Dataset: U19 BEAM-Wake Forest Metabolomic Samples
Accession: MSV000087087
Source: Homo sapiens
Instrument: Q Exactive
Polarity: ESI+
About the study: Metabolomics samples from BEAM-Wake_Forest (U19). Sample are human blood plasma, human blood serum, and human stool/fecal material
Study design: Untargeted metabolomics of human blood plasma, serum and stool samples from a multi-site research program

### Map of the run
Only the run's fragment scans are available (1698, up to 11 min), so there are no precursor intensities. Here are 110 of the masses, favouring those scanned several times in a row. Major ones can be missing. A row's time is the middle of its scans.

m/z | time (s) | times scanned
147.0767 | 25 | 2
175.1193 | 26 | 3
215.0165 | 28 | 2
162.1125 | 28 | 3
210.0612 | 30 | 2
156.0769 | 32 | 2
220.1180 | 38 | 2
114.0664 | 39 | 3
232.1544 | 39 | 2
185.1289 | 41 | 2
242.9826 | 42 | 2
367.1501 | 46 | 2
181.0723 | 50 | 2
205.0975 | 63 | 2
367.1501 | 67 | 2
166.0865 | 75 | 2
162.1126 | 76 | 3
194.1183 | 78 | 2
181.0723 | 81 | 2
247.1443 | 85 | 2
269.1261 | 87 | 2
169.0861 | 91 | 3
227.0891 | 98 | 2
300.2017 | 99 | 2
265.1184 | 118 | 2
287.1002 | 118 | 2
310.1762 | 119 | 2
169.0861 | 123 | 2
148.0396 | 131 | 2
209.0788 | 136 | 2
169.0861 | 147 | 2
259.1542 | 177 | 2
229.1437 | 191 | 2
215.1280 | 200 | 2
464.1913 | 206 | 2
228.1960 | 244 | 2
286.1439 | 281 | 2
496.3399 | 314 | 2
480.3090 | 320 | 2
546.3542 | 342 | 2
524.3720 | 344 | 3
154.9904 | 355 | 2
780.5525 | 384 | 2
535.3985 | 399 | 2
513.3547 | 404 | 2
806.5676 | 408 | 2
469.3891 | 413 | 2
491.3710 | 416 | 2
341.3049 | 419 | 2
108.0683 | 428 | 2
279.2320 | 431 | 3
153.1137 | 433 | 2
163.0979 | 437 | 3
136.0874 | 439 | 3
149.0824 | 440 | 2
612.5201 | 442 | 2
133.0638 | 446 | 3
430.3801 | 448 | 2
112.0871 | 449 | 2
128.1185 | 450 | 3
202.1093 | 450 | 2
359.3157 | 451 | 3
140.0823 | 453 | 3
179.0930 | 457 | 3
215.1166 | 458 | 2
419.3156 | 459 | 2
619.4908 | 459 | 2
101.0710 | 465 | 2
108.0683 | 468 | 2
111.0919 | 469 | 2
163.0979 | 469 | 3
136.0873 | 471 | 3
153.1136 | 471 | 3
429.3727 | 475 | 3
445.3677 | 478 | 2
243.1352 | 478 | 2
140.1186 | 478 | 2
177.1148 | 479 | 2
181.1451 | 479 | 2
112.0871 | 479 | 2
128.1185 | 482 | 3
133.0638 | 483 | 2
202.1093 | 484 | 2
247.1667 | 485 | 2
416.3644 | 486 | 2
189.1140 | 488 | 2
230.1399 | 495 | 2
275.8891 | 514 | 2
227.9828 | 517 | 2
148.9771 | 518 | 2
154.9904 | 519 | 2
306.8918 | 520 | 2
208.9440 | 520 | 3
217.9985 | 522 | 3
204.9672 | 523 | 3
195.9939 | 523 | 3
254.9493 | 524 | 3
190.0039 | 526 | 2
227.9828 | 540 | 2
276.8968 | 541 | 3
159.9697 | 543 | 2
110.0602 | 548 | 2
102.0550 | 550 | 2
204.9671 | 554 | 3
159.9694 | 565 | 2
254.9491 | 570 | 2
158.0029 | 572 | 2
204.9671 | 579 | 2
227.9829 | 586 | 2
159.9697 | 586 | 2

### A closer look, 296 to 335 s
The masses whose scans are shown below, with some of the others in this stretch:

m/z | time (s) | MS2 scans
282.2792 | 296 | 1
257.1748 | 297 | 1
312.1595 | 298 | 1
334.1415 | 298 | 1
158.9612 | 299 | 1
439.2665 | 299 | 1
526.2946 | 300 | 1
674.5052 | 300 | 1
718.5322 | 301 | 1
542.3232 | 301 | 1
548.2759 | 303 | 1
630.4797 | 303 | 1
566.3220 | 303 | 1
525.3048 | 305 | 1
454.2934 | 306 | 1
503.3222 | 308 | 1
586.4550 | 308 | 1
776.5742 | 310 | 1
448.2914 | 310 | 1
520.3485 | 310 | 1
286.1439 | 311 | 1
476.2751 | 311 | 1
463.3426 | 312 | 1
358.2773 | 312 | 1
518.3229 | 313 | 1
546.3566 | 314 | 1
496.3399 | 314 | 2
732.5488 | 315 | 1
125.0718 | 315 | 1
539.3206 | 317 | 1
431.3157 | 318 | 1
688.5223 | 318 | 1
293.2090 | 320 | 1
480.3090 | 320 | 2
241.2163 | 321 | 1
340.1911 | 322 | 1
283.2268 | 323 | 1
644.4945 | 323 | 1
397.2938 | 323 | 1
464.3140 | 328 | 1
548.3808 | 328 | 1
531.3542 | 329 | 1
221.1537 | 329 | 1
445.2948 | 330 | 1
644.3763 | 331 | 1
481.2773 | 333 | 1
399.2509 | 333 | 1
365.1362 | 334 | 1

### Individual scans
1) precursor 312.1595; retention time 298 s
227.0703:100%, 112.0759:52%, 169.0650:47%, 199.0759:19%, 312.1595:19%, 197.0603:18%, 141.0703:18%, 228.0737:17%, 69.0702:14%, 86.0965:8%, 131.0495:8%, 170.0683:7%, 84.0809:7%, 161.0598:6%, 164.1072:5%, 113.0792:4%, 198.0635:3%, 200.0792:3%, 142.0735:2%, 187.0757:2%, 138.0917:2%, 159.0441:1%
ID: [M+H]+ of C19H21NO3, probably Piperettine, O=C(C=CC=CC=Cc1ccc2c(c1)OCO2)N1CCCCC1. Estimated probability 0.72.
Fragment ions: 69.0702: C5H9+; 84.0809: C5H10N+ tetrahydropyridinium (piperidine type); 86.0965: C5H12N+ (piece *N1CCCCC1); 112.0759: C6H10NO+ (piece *C(=O)N1CCCCC1); 131.0495: C9H7O+; 141.0703: C11H9+; 161.0598: C10H9O2+; 164.1072: C10H14NO+ (piece *C=CC=CC(=O)N1CCCCC1); 169.0650: C12H9O+; 197.0603: C13H9O2+; 199.0759: C13H11O2+ (piece *C=CC=CC=Cc1ccc2c(c1)OCO2); 227.0703: C14H11O3+ (piece *C(=O)C=CC=CC=Cc1ccc2c(c1)OCO2); 312.1595: precursor
Structure candidates for C19H21NO3 [M+H]+, most likely first: Piperettine, O=C(C=CC=CC=Cc1ccc2c(c1)OCO2)N1CCCCC1: 72%; other: 28%

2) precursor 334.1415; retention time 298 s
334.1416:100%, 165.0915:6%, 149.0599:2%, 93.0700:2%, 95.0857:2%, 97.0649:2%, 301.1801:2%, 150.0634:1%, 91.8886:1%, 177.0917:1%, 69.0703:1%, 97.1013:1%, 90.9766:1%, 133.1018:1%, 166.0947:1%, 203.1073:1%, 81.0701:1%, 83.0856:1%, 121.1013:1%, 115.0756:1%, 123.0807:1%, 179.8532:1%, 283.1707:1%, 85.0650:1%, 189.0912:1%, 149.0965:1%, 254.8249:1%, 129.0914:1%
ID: Comes out with scan 1, and the two masses fit one molecule, C19H21NO3, as [M+H]+ there and [M+Na]+ here. Without that clue: [M+Na]+ of C19H21NO3, probably N-[2-(3,4-dimethoxyphenyl)ethyl]-3-phenylprop-2-enamide, COc1ccc(CCNC(=O)C=Cc2ccccc2)cc1OC. Estimated probability 0.70.
Fragment ions: 69.0703: C5H9+; 81.0701: C6H9+; 83.0856: C6H11+; 85.0650: C5H9O+; 93.0700: C7H9+; 95.0857: C7H11+; 97.0649: C6H9O+; 97.1013: C7H13+; 115.0756: C6H11O2+; 121.1013: C9H13+; 123.0807: C8H11O+; 129.0914: C7H13O2+; 133.1018: C10H13+; 149.0599: C9H9O2+; 149.0965: C10H13O+; 165.0915: C10H13O2+ (piece *CCc1ccc(OC)c(OC)c1); 177.0917: C11H13O2+; 189.0912: C12H13O2+; 203.1073: C13H15O2+; 334.1416: precursor
Structure candidates for C19H21NO3 [M+Na]+, most likely first: N-[2-(3,4-dimethoxyphenyl)ethyl]-3-phenylprop-2-enamide, COc1ccc(CCNC(=O)C=Cc2ccccc2)cc1OC: 70%; other: 30%

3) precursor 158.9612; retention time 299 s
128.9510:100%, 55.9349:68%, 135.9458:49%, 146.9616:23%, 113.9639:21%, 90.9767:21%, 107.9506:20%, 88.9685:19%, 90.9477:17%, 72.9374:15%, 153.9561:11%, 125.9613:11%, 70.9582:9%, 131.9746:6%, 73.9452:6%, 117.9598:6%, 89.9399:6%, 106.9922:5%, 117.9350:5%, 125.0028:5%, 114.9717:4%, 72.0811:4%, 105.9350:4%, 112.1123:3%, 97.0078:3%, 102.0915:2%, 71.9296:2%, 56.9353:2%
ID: Reads as inorganic or metal-containing ion. Estimated probability 0.80.

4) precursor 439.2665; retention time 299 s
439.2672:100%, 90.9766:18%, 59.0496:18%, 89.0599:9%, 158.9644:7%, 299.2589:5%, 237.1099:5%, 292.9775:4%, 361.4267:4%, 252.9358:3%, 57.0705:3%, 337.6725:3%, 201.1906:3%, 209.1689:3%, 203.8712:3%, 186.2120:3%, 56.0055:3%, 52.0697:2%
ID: Tentative composition C22H40NaO7+. This ion alone may not settle the call.

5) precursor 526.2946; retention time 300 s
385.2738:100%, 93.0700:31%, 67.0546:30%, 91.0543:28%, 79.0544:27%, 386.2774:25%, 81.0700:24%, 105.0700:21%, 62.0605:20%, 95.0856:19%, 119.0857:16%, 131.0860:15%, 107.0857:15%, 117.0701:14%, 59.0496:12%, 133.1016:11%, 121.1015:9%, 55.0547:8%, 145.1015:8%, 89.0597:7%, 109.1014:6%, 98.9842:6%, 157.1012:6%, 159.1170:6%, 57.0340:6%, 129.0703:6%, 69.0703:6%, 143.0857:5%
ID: Lipid: LPE 22:6 (C27H44NO7P, [M+H]+).
Fragment ions: 55.0547: C4H7+; 57.0340: C3H5O+; 59.0496: C3H7O+; 62.0605: C2H8NO+; 67.0546: C5H7+; 69.0703: C5H9+; 79.0544: C6H7+; 81.0700: C6H9+; 91.0543: C7H7+; 93.0700: C7H9+; 95.0856: C7H11+; 98.9842: H4O4P+; 105.0700: C8H9+; 107.0857: C8H11+; 109.1014: C8H13+; 117.0701: C9H9+; 119.0857: C9H11+; 121.1015: C9H13+; 129.0703: C10H9+; 131.0860: C10H11+; 133.1016: C10H13+; 143.0857: C11H11+; 145.1015: C11H13+; 157.1012: C12H13+; 159.1170: C12H15+; 385.2738: C25H37O3+

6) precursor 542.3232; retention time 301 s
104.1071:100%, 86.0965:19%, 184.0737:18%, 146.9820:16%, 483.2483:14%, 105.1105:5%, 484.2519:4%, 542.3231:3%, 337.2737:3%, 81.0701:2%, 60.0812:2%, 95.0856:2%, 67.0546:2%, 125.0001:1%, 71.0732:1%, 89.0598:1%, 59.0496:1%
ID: C26H50NNaO7P+; most likely C26H50NO7P as [M+Na]+. No structure assigned. Estimated probability 0.96.
Fragment ions: 86.0965: C5H12N+; 104.1071: C5H14NO+; 146.9820: C2H5NaO4P+; 483.2483: C23H41NaO7P+ (loss of C3H9N); 542.3231: precursor

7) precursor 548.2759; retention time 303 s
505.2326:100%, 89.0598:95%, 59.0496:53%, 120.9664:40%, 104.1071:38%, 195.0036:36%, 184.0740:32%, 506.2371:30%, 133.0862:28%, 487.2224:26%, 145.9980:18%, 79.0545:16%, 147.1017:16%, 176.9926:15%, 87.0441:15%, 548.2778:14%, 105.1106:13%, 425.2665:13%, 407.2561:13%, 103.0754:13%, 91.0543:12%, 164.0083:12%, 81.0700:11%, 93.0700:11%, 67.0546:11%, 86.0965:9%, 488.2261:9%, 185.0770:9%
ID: Appears at about the same time as scan 5, and the two masses fit one molecule, C27H44NO7P, as [M+H]+ there and [M+Na]+ here. The ion is then C27H44NNaO7P+.
Fragment ions: 59.0496: C3H7O+; 67.0546: C5H7+; 79.0545: C6H7+; 81.0700: C6H9+; 86.0965: C5H12N+; 87.0441: C4H7O2+; 91.0543: C7H7+; 93.0700: C7H9+; 103.0754: C5H11O2+; 104.1071: C5H14NO+; 145.9980: C2H6NNaO3P+; 147.1017: C7H15O3+; 164.0083: C2H8NNaO4P+; 176.9926: C3H7NaO5P+; 195.0036: C3H9NaO6P+; 407.2561: C25H36NaO3+; 487.2224: C25H37NaO6P+ (loss of C2H7NO); 505.2326: C25H39NaO7P+ (loss of C2H5N); 548.2778: precursor

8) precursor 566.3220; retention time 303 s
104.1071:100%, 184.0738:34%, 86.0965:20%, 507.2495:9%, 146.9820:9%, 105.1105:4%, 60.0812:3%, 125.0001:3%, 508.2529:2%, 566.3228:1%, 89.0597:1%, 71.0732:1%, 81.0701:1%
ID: C28H50NNaO7P+; most likely C28H50NO7P as [M+Na]+. No structure assigned. Estimated probability 0.97.
Fragment ions: 86.0965: C5H12N+; 104.1071: C5H14NO+; 146.9820: C2H5NaO4P+; 507.2495: C25H41NaO7P+ (loss of C3H9N); 566.3228: precursor

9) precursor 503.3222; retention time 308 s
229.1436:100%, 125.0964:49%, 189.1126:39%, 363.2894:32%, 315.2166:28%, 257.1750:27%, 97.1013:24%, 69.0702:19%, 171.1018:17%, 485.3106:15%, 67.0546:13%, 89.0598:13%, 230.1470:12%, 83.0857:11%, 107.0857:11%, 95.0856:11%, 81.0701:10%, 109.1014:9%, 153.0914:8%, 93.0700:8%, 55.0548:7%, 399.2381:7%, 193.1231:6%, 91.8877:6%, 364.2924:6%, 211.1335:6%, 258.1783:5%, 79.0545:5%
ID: C26H47O9+; most likely C26H46O9 as [M+H]+. No structure assigned. Estimated probability 0.79.
Fragment ions: 55.0548: C4H7+; 67.0546: C5H7+; 69.0702: C5H9+; 79.0545: C6H7+; 81.0701: C6H9+; 83.0857: C6H11+; 89.0598: C4H9O2+; 93.0700: C7H9+; 95.0856: C7H11+; 97.1013: C7H13+; 107.0857: C8H11+; 109.1014: C8H13+; 125.0964: C8H13O+; 153.0914: C9H13O2+; 171.1018: C9H15O3+; 189.1126: C9H17O4+; 193.1231: C12H17O2+; 211.1335: C12H19O3+; 229.1436: C12H21O4+; 257.1750: C14H25O4+; 315.2166: C17H31O5+; 363.2894: C23H39O3+; 399.2381: C21H35O7+; 485.3106: C26H45O8+ (loss of H2O)

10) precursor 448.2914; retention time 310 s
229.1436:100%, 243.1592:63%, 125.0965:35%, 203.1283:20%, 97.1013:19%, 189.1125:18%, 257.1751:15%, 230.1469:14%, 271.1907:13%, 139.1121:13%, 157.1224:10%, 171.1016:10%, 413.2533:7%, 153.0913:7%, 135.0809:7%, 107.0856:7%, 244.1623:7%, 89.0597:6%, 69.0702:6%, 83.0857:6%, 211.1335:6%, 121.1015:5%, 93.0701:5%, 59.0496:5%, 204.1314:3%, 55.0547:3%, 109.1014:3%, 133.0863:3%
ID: C22H42NO8+; most likely C22H38O8 as [M+NH4]+. No structure assigned. Estimated probability 0.98.
Fragment ions: 59.0496: C3H7O+; 69.0702: C5H9+; 83.0857: C6H11+; 89.0597: C4H9O2+; 93.0701: C7H9+; 97.1013: C7H13+; 107.0856: C8H11+; 121.1015: C9H13+; 125.0965: C8H13O+; 135.0809: C9H11O+; 139.1121: C9H15O+; 153.0913: C9H13O2+; 157.1224: C9H17O2+; 171.1016: C9H15O3+; 189.1125: C9H17O4+; 203.1283: C10H19O4+; 211.1335: C12H19O3+; 229.1436: C12H21O4+; 243.1592: C13H23O4+; 257.1751: C14H25O4+; 271.1907: C15H27O4+; 413.2533: C22H37O7+ (loss of H2O + NH3)

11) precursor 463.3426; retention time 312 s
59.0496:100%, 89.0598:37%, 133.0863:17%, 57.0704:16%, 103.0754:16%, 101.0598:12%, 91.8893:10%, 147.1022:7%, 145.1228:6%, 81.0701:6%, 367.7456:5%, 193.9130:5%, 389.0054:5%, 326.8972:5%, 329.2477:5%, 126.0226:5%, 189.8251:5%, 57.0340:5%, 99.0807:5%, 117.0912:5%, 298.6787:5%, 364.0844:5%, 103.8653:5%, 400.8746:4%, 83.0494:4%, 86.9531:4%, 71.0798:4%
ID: Tentative composition C28H47O5+. Estimated probability 0.55.
Fragment ions: 57.0340: C3H5O+; 57.0704: C4H9+; 59.0496: C3H7O+; 81.0701: C6H9+; 83.0494: C5H7O+; 99.0807: C6H11O+; 101.0598: C5H9O2+; 103.0754: C5H11O2+; 117.0912: C6H13O2+; 145.1228: C8H17O2+; 147.1022: C7H15O3+; 329.2477: C22H33O2+

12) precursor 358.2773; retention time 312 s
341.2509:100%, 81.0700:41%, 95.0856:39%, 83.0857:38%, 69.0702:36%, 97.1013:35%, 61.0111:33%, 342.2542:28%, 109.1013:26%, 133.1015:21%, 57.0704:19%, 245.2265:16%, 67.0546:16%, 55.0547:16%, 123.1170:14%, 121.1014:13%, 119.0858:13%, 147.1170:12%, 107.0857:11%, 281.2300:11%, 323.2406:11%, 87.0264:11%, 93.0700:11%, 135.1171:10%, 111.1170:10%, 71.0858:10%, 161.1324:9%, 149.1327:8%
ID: Tentative composition C20H40NO2S+. This ion alone may not settle the call. Estimated probability 0.81.
Fragment ions: 55.0547: C4H7+; 57.0704: C4H9+; 61.0111: C2H5S+; 67.0546: C5H7+; 69.0702: C5H9+; 71.0858: C5H11+; 81.0700: C6H9+; 83.0857: C6H11+; 87.0264: C4H7S+; 93.0700: C7H9+; 95.0856: C7H11+; 97.1013: C7H13+; 107.0857: C8H11+; 109.1013: C8H13+; 111.1170: C8H15+; 119.0858: C9H11+; 121.1014: C9H13+; 123.1170: C9H15+; 133.1015: C10H13+; 135.1171: C10H15+; 147.1170: C11H15+; 149.1327: C11H17+; 161.1324: C12H17+; 245.2265: C18H29+; 281.2300: C18H33S+ (loss of C2H7NO2); 323.2406: C20H35OS+ (loss of H2O + NH3); 341.2509: C20H37O2S+ (loss of NH3)

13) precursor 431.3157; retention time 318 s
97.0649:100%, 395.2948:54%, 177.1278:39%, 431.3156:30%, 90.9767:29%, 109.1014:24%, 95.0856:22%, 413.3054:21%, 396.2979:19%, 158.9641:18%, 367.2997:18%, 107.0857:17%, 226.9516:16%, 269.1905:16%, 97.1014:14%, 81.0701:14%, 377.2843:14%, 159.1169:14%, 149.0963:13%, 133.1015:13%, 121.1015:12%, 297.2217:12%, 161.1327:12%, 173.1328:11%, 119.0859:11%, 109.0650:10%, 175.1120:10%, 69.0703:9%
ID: C27H42O4, [M+H]+: CC(CCCC(C)C1CCC2C3C(O)CC4=CC(=O)CCC4(C)C3CCC12C)C(=O)O or an isomer (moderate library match). The isomer CC(CCCC(C)C1CCC2C3C(O)C=C4CC(=O)CCC4(C)C3CCC12C)C(=O)O fits about as well.
Fragment ions: 81.0701: C6H9+; 95.0856: C7H11+; 97.0649: C6H9O+; 107.0857: C8H11+; 109.1014: C8H13+; 119.0859: C9H11+; 121.1015: C9H13+; 133.1015: C10H13+; 149.0963: C10H13O+; 159.1169: C12H15+; 173.1328: C13H17+; 175.1120: C12H15O+; 177.1278: C12H17O+; 269.1905: C19H25O+; 297.2217: C21H29O+; 367.2997: C26H39O+ (loss of CH2O2 + H2O); 377.2843: C27H37O+ (loss of 3 H2O); 395.2948: C27H39O2+ (loss of 2 H2O); 413.3054: C27H41O3+ (loss of H2O); 431.3156: precursor

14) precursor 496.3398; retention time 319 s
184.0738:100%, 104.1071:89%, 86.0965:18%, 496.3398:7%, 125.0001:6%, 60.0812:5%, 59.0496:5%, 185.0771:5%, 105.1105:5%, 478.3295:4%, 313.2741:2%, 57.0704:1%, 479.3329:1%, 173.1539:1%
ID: Fragments are those of a lysophosphatidylcholine. Mass fits LPC 16:0, C24H50NO7P, as [M+H]+. Branching and the place of the chain on the backbone are not determined.
Fragment ions: 59.0496: C3H7O+; 60.0812: C3H10N+; 86.0965: C5H12N+; 104.1071: C5H14NO+; 125.0001: C2H6O4P+; 184.0738: C5H15NO4P+; 478.3295: C24H49NO6P+ (loss of H2O); 496.3398: precursor

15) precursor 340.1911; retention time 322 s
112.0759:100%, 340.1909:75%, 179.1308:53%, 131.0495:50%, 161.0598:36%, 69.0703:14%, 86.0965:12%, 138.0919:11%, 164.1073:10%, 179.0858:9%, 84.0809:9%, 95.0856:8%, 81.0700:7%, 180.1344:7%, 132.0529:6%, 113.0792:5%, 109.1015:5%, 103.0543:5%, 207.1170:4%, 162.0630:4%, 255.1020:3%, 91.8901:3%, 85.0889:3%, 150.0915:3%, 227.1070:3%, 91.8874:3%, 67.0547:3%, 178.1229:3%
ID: Composition C21H26NO3+; not identified further. Estimated probability 0.99.
Fragment ions: 69.0703: C5H9+; 81.0700: C6H9+; 84.0809: C5H10N+; 86.0965: C5H12N+; 95.0856: C7H11+; 103.0543: C8H7+; 109.1015: C8H13+; 112.0759: C6H10NO+; 131.0495: C9H7O+; 138.0919: C8H12NO+; 161.0598: C10H9O2+; 164.1073: C10H14NO+; 179.0858: C14H11+; 179.1308: C11H17NO+•; 207.1170: C16H15+; 340.1909: precursor

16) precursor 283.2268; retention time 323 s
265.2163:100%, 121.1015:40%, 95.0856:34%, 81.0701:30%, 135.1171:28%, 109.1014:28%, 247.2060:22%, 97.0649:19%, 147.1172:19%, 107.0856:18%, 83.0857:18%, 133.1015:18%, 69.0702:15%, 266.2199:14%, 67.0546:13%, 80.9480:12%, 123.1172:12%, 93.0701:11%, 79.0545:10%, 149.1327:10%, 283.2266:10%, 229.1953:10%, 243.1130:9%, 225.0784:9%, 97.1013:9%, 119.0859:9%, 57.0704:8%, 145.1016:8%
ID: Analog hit: FA 16:1 | [M+H-H2O]+ | delta +46.0055 | +CH2O2. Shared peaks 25, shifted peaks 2. Ion formula C17H31O3+. Treat the relationship as a lead only.
Fragment ions: 57.0704: C4H9+; 67.0546: C5H7+; 69.0702: C5H9+; 79.0545: C6H7+; 81.0701: C6H9+; 83.0857: C6H11+; 93.0701: C7H9+; 95.0856: C7H11+; 97.0649: C6H9O+; 97.1013: C7H13+; 107.0856: C8H11+; 109.1014: C8H13+; 119.0859: C9H11+; 121.1015: C9H13+; 123.1172: C9H15+; 133.1015: C10H13+; 135.1171: C10H15+; 149.1327: C11H17+; 265.2163: C17H29O2+ (loss of H2O); 283.2266: precursor

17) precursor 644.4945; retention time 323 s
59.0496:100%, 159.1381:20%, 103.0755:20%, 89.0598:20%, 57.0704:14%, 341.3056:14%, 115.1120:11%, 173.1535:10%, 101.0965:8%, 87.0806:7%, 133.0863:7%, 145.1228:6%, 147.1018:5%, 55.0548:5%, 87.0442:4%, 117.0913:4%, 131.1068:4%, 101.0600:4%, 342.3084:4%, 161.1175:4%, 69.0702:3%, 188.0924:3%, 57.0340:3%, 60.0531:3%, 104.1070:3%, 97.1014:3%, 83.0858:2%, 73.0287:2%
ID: C32H70NO11+; most likely C32H66O11 as [M+NH4]+. No structure assigned. Estimated probability 0.90. Class: Organooxygen compounds.
Fragment ions: 55.0548: C4H7+; 57.0704: C4H9+; 59.0496: C3H7O+; 87.0442: C4H7O2+; 87.0806: C5H11O+; 89.0598: C4H9O2+; 101.0965: C6H13O+; 103.0755: C5H11O2+; 115.1120: C7H15O+; 117.0913: C6H13O2+; 133.0863: C6H13O3+; 145.1228: C8H17O2+; 147.1018: C7H15O3+; 159.1381: C9H19O2+; 173.1535: C10H21O2+; 341.3056: C21H41O3+

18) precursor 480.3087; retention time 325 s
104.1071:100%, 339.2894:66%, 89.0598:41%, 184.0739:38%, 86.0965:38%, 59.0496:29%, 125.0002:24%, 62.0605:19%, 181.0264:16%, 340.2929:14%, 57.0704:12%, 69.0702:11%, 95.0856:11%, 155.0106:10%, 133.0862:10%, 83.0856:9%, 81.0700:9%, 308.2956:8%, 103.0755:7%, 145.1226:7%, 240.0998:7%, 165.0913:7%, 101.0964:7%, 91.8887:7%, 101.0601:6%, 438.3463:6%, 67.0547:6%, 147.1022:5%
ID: Composition C23H47NO7P+; not identified further. Estimated probability 1.00.
Fragment ions: 57.0704: C4H9+; 59.0496: C3H7O+; 62.0605: C2H8NO+; 67.0547: C5H7+; 69.0702: C5H9+; 81.0700: C6H9+; 83.0856: C6H11+; 86.0965: C5H12N+; 89.0598: C4H9O2+; 95.0856: C7H11+; 101.0601: C5H9O2+; 101.0964: C6H13O+; 103.0755: C5H11O2+; 104.1071: C5H14NO+; 125.0002: C2H6O4P+; 133.0862: C6H13O3+; 145.1226: C8H17O2+; 147.1022: C7H15O3+; 155.0106: C3H8O5P+; 165.0913: C10H13O2+; 181.0264: C5H10O5P+; 184.0739: C5H15NO4P+; 240.0998: C8H19NO5P+; 308.2956: C20H38NO+; 339.2894: C21H39O3+

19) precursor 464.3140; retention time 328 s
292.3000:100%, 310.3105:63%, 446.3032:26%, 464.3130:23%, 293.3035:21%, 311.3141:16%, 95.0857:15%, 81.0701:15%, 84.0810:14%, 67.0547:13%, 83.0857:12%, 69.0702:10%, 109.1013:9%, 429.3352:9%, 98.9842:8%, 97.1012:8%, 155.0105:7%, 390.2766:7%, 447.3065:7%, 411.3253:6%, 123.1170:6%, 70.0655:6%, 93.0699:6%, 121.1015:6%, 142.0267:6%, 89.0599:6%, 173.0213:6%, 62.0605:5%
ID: C23H47NO6P+; most likely C23H46NO6P as [M+H]+. No structure assigned. Estimated probability 0.95.
Fragment ions: 62.0605: C2H8NO+; 67.0547: C5H7+; 69.0702: C5H9+; 70.0655: C4H8N+; 81.0701: C6H9+; 83.0857: C6H11+; 84.0810: C5H10N+; 93.0699: C7H9+; 95.0857: C7H11+; 97.1012: C7H13+; 98.9842: H4O4P+; 109.1013: C8H13+; 121.1015: C9H13+; 123.1170: C9H15+; 142.0267: C2H9NO4P+; 155.0105: C3H8O5P+; 173.0213: C3H10O6P+; 292.3000: C20H38N+; 310.3105: C20H40NO+; 390.2766: C20H41NO4P+ (loss of C3H6O2); 446.3032: C23H45NO5P+ (loss of H2O); 464.3130: precursor
Structure candidates for C23H46NO6P [M+H]+, most likely first: CCCCCC=CCC=CCCCCCCCCNCCOP(=O)(O)OCC(O)CO (in silico): 13%; other: 87%

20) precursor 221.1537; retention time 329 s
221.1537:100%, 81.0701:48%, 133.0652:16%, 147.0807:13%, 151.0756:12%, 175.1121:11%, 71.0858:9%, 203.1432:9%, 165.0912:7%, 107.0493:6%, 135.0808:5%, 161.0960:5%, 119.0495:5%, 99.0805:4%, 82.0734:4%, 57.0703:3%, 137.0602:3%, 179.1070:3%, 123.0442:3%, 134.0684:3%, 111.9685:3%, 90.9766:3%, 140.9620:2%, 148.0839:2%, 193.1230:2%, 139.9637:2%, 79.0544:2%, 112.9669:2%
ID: Composition C14H21O2+; not identified further. Estimated probability 1.00. Class: Organooxygen compounds.
Fragment ions: 57.0703: C4H9+; 71.0858: C5H11+; 79.0544: C6H7+; 81.0701: C6H9+; 99.0805: C6H11O+; 107.0493: C7H7O+; 119.0495: C8H7O+; 123.0442: C7H7O2+ (loss of C7H14); 133.0652: C9H9O+ (loss of C5H12O); 135.0808: C9H11O+ (loss of C5H10O); 137.0602: C8H9O2+ (loss of C6H12); 147.0807: C10H11O+ (loss of C4H10O); 151.0756: C9H11O2+ (loss of C5H10); 161.0960: C11H13O+ (loss of C3H8O); 165.0912: C10H13O2+ (loss of C4H8); 175.1121: C12H15O+ (loss of C2H6O); 179.1070: C11H15O2+ (loss of C3H6); 193.1230: C12H17O2+ (loss of C2H4); 203.1432: C14H19O+ (loss of H2O); 221.1537: precursor

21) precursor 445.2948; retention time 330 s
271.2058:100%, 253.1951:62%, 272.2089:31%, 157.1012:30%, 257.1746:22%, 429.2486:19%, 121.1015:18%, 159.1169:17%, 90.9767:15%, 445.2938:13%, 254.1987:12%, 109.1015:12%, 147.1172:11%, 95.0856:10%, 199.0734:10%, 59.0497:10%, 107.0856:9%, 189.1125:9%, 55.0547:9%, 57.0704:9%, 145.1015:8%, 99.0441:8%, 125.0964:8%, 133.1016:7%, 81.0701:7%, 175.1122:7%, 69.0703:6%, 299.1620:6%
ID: C27H41O5+; most likely C27H40O5 as [M+H]+. No structure assigned. Estimated probability 0.94. Class: Steroids and steroid derivatives.
Fragment ions: 55.0547: C4H7+; 57.0704: C4H9+; 59.0497: C3H7O+; 69.0703: C5H9+; 81.0701: C6H9+; 95.0856: C7H11+; 99.0441: C5H7O2+; 107.0856: C8H11+; 109.1015: C8H13+; 121.1015: C9H13+; 125.0964: C8H13O+; 133.1016: C10H13+; 145.1015: C11H13+; 147.1172: C11H15+; 157.1012: C12H13+; 159.1169: C12H15+; 175.1122: C12H15O+; 189.1125: C9H17O4+; 253.1951: C19H25+; 257.1746: C14H25O4+; 271.2058: C19H27O+; 445.2938: precursor

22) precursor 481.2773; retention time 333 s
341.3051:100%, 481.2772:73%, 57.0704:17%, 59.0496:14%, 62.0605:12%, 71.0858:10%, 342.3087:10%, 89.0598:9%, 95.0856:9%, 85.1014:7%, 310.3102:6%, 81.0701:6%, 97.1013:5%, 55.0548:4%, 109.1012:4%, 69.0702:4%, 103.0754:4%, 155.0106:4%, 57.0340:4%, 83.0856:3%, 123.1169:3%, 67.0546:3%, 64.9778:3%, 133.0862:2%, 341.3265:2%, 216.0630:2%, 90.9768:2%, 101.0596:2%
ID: C24H42NaO8+; most likely C24H42O8 as [M+Na]+. No structure assigned. This ion alone may not settle the call. Estimated probability 0.91.
Fragment ions: 55.0548: C4H7+; 57.0704: C4H9+; 59.0496: C3H7O+; 69.0702: C5H9+; 71.0858: C5H11+; 81.0701: C6H9+; 85.1014: C6H13+; 89.0598: C4H9O2+; 95.0856: C7H11+; 97.1013: C7H13+; 109.1012: C8H13+; 341.3051: C21H41O3+; 481.2772: precursor

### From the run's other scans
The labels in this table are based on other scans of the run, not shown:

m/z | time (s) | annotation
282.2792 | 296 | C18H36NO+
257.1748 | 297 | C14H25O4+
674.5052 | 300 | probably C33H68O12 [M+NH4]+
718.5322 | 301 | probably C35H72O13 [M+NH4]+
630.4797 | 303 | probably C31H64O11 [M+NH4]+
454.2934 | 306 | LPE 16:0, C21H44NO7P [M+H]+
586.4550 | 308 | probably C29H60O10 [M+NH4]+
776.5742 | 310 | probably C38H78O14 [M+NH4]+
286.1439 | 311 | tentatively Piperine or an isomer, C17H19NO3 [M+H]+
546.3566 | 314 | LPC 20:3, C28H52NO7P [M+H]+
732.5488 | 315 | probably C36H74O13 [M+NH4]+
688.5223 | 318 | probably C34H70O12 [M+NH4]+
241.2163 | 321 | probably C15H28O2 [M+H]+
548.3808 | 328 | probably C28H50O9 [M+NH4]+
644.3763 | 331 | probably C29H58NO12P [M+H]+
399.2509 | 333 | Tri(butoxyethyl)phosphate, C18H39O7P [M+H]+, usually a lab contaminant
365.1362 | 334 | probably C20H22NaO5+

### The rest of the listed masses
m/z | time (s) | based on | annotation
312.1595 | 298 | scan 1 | likely Piperettine, C19H21NO3 [M+H]+
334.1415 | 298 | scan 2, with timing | likely N-[2-(3,4-dimethoxyphenyl)ethyl]-3-phenylprop-2-enamide, C19H21NO3 [M+Na]+, though it may just be [M+Na]+ of the molecule that gives 312.1595 (likely Piperettine)
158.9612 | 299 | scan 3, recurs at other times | probably an inorganic or metal-containing ion (perhaps background, or a peak's tail)
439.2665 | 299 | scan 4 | tentatively C22H40NaO7+
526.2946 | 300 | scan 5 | LPE 22:6, C27H44NO7P [M+H]+
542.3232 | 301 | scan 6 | probably C26H50NO7P [M+Na]+
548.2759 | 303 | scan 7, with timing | probably [M+Na]+ of the molecule that gives 526.2946 (LPE 22:6)
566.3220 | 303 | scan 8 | probably C28H50NO7P [M+Na]+
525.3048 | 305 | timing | probably [M+Na]+ of the molecule that gives 503.3222 (C26H46O9)
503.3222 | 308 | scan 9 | probably C26H46O9 [M+H]+
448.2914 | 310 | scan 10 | probably C22H38O8 [M+NH4]+
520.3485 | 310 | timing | probably [M+NH4]+ of the molecule that gives 503.3222 (C26H46O9)
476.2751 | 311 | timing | probably [M+Na]+ of the molecule that gives 454.2934 (LPE 16:0)
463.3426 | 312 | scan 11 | tentatively C28H47O5+
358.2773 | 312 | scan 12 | tentatively C20H40NO2S+
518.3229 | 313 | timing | probably [M+Na]+ of the molecule that gives 496.3399 (LPC 16:0)
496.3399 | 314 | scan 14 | LPC 16:0, C24H50NO7P [M+H]+
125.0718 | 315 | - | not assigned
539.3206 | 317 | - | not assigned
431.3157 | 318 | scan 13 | tentatively CC(CCCC(C)C1CCC2C3C(O)CC4=CC(=O)CCC4(C)C3CCC12C)C(=O)O or an isomer, C27H42O4 [M+H]+
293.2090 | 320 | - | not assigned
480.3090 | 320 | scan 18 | C23H47NO7P+
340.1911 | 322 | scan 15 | C21H26NO3+
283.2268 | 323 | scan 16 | C17H31O3+
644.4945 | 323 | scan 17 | probably C32H66O11 [M+NH4]+
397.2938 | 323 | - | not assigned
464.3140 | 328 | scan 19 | probably C23H46NO6P [M+H]+
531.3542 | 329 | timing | probably [M+H]+ of the molecule that gives 548.3808 (C28H50O9)
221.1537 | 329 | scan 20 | C14H21O2+
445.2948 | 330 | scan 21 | probably C27H40O5 [M+H]+
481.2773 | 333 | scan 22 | probably C24H42O8 [M+Na]+

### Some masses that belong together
- At 300 s, 2 masses probably come from one molecule, LPE 22:6 (C27H44NO7P): 526.2946 [M+H]+ and 548.2759 [M+Na]+.
- At 306 s, 2 masses probably come from one molecule, LPE 16:0 (C21H44NO7P): 454.2934 [M+H]+ and 476.2751 [M+Na]+.
- At 308 s, 3 masses probably come from one molecule, C26H46O9: 503.3222 [M+H]+, 525.3048 [M+Na]+ and 520.3485 [M+NH4]+.
- At 314 s, 2 masses probably come from one molecule, LPC 16:0 (C24H50NO7P): 496.3399 [M+H]+ and 518.3229 [M+Na]+.
- At 328 s, 2 masses probably come from one molecule, C28H50O9: 548.3808 [M+NH4]+ and 531.3542 [M+H]+.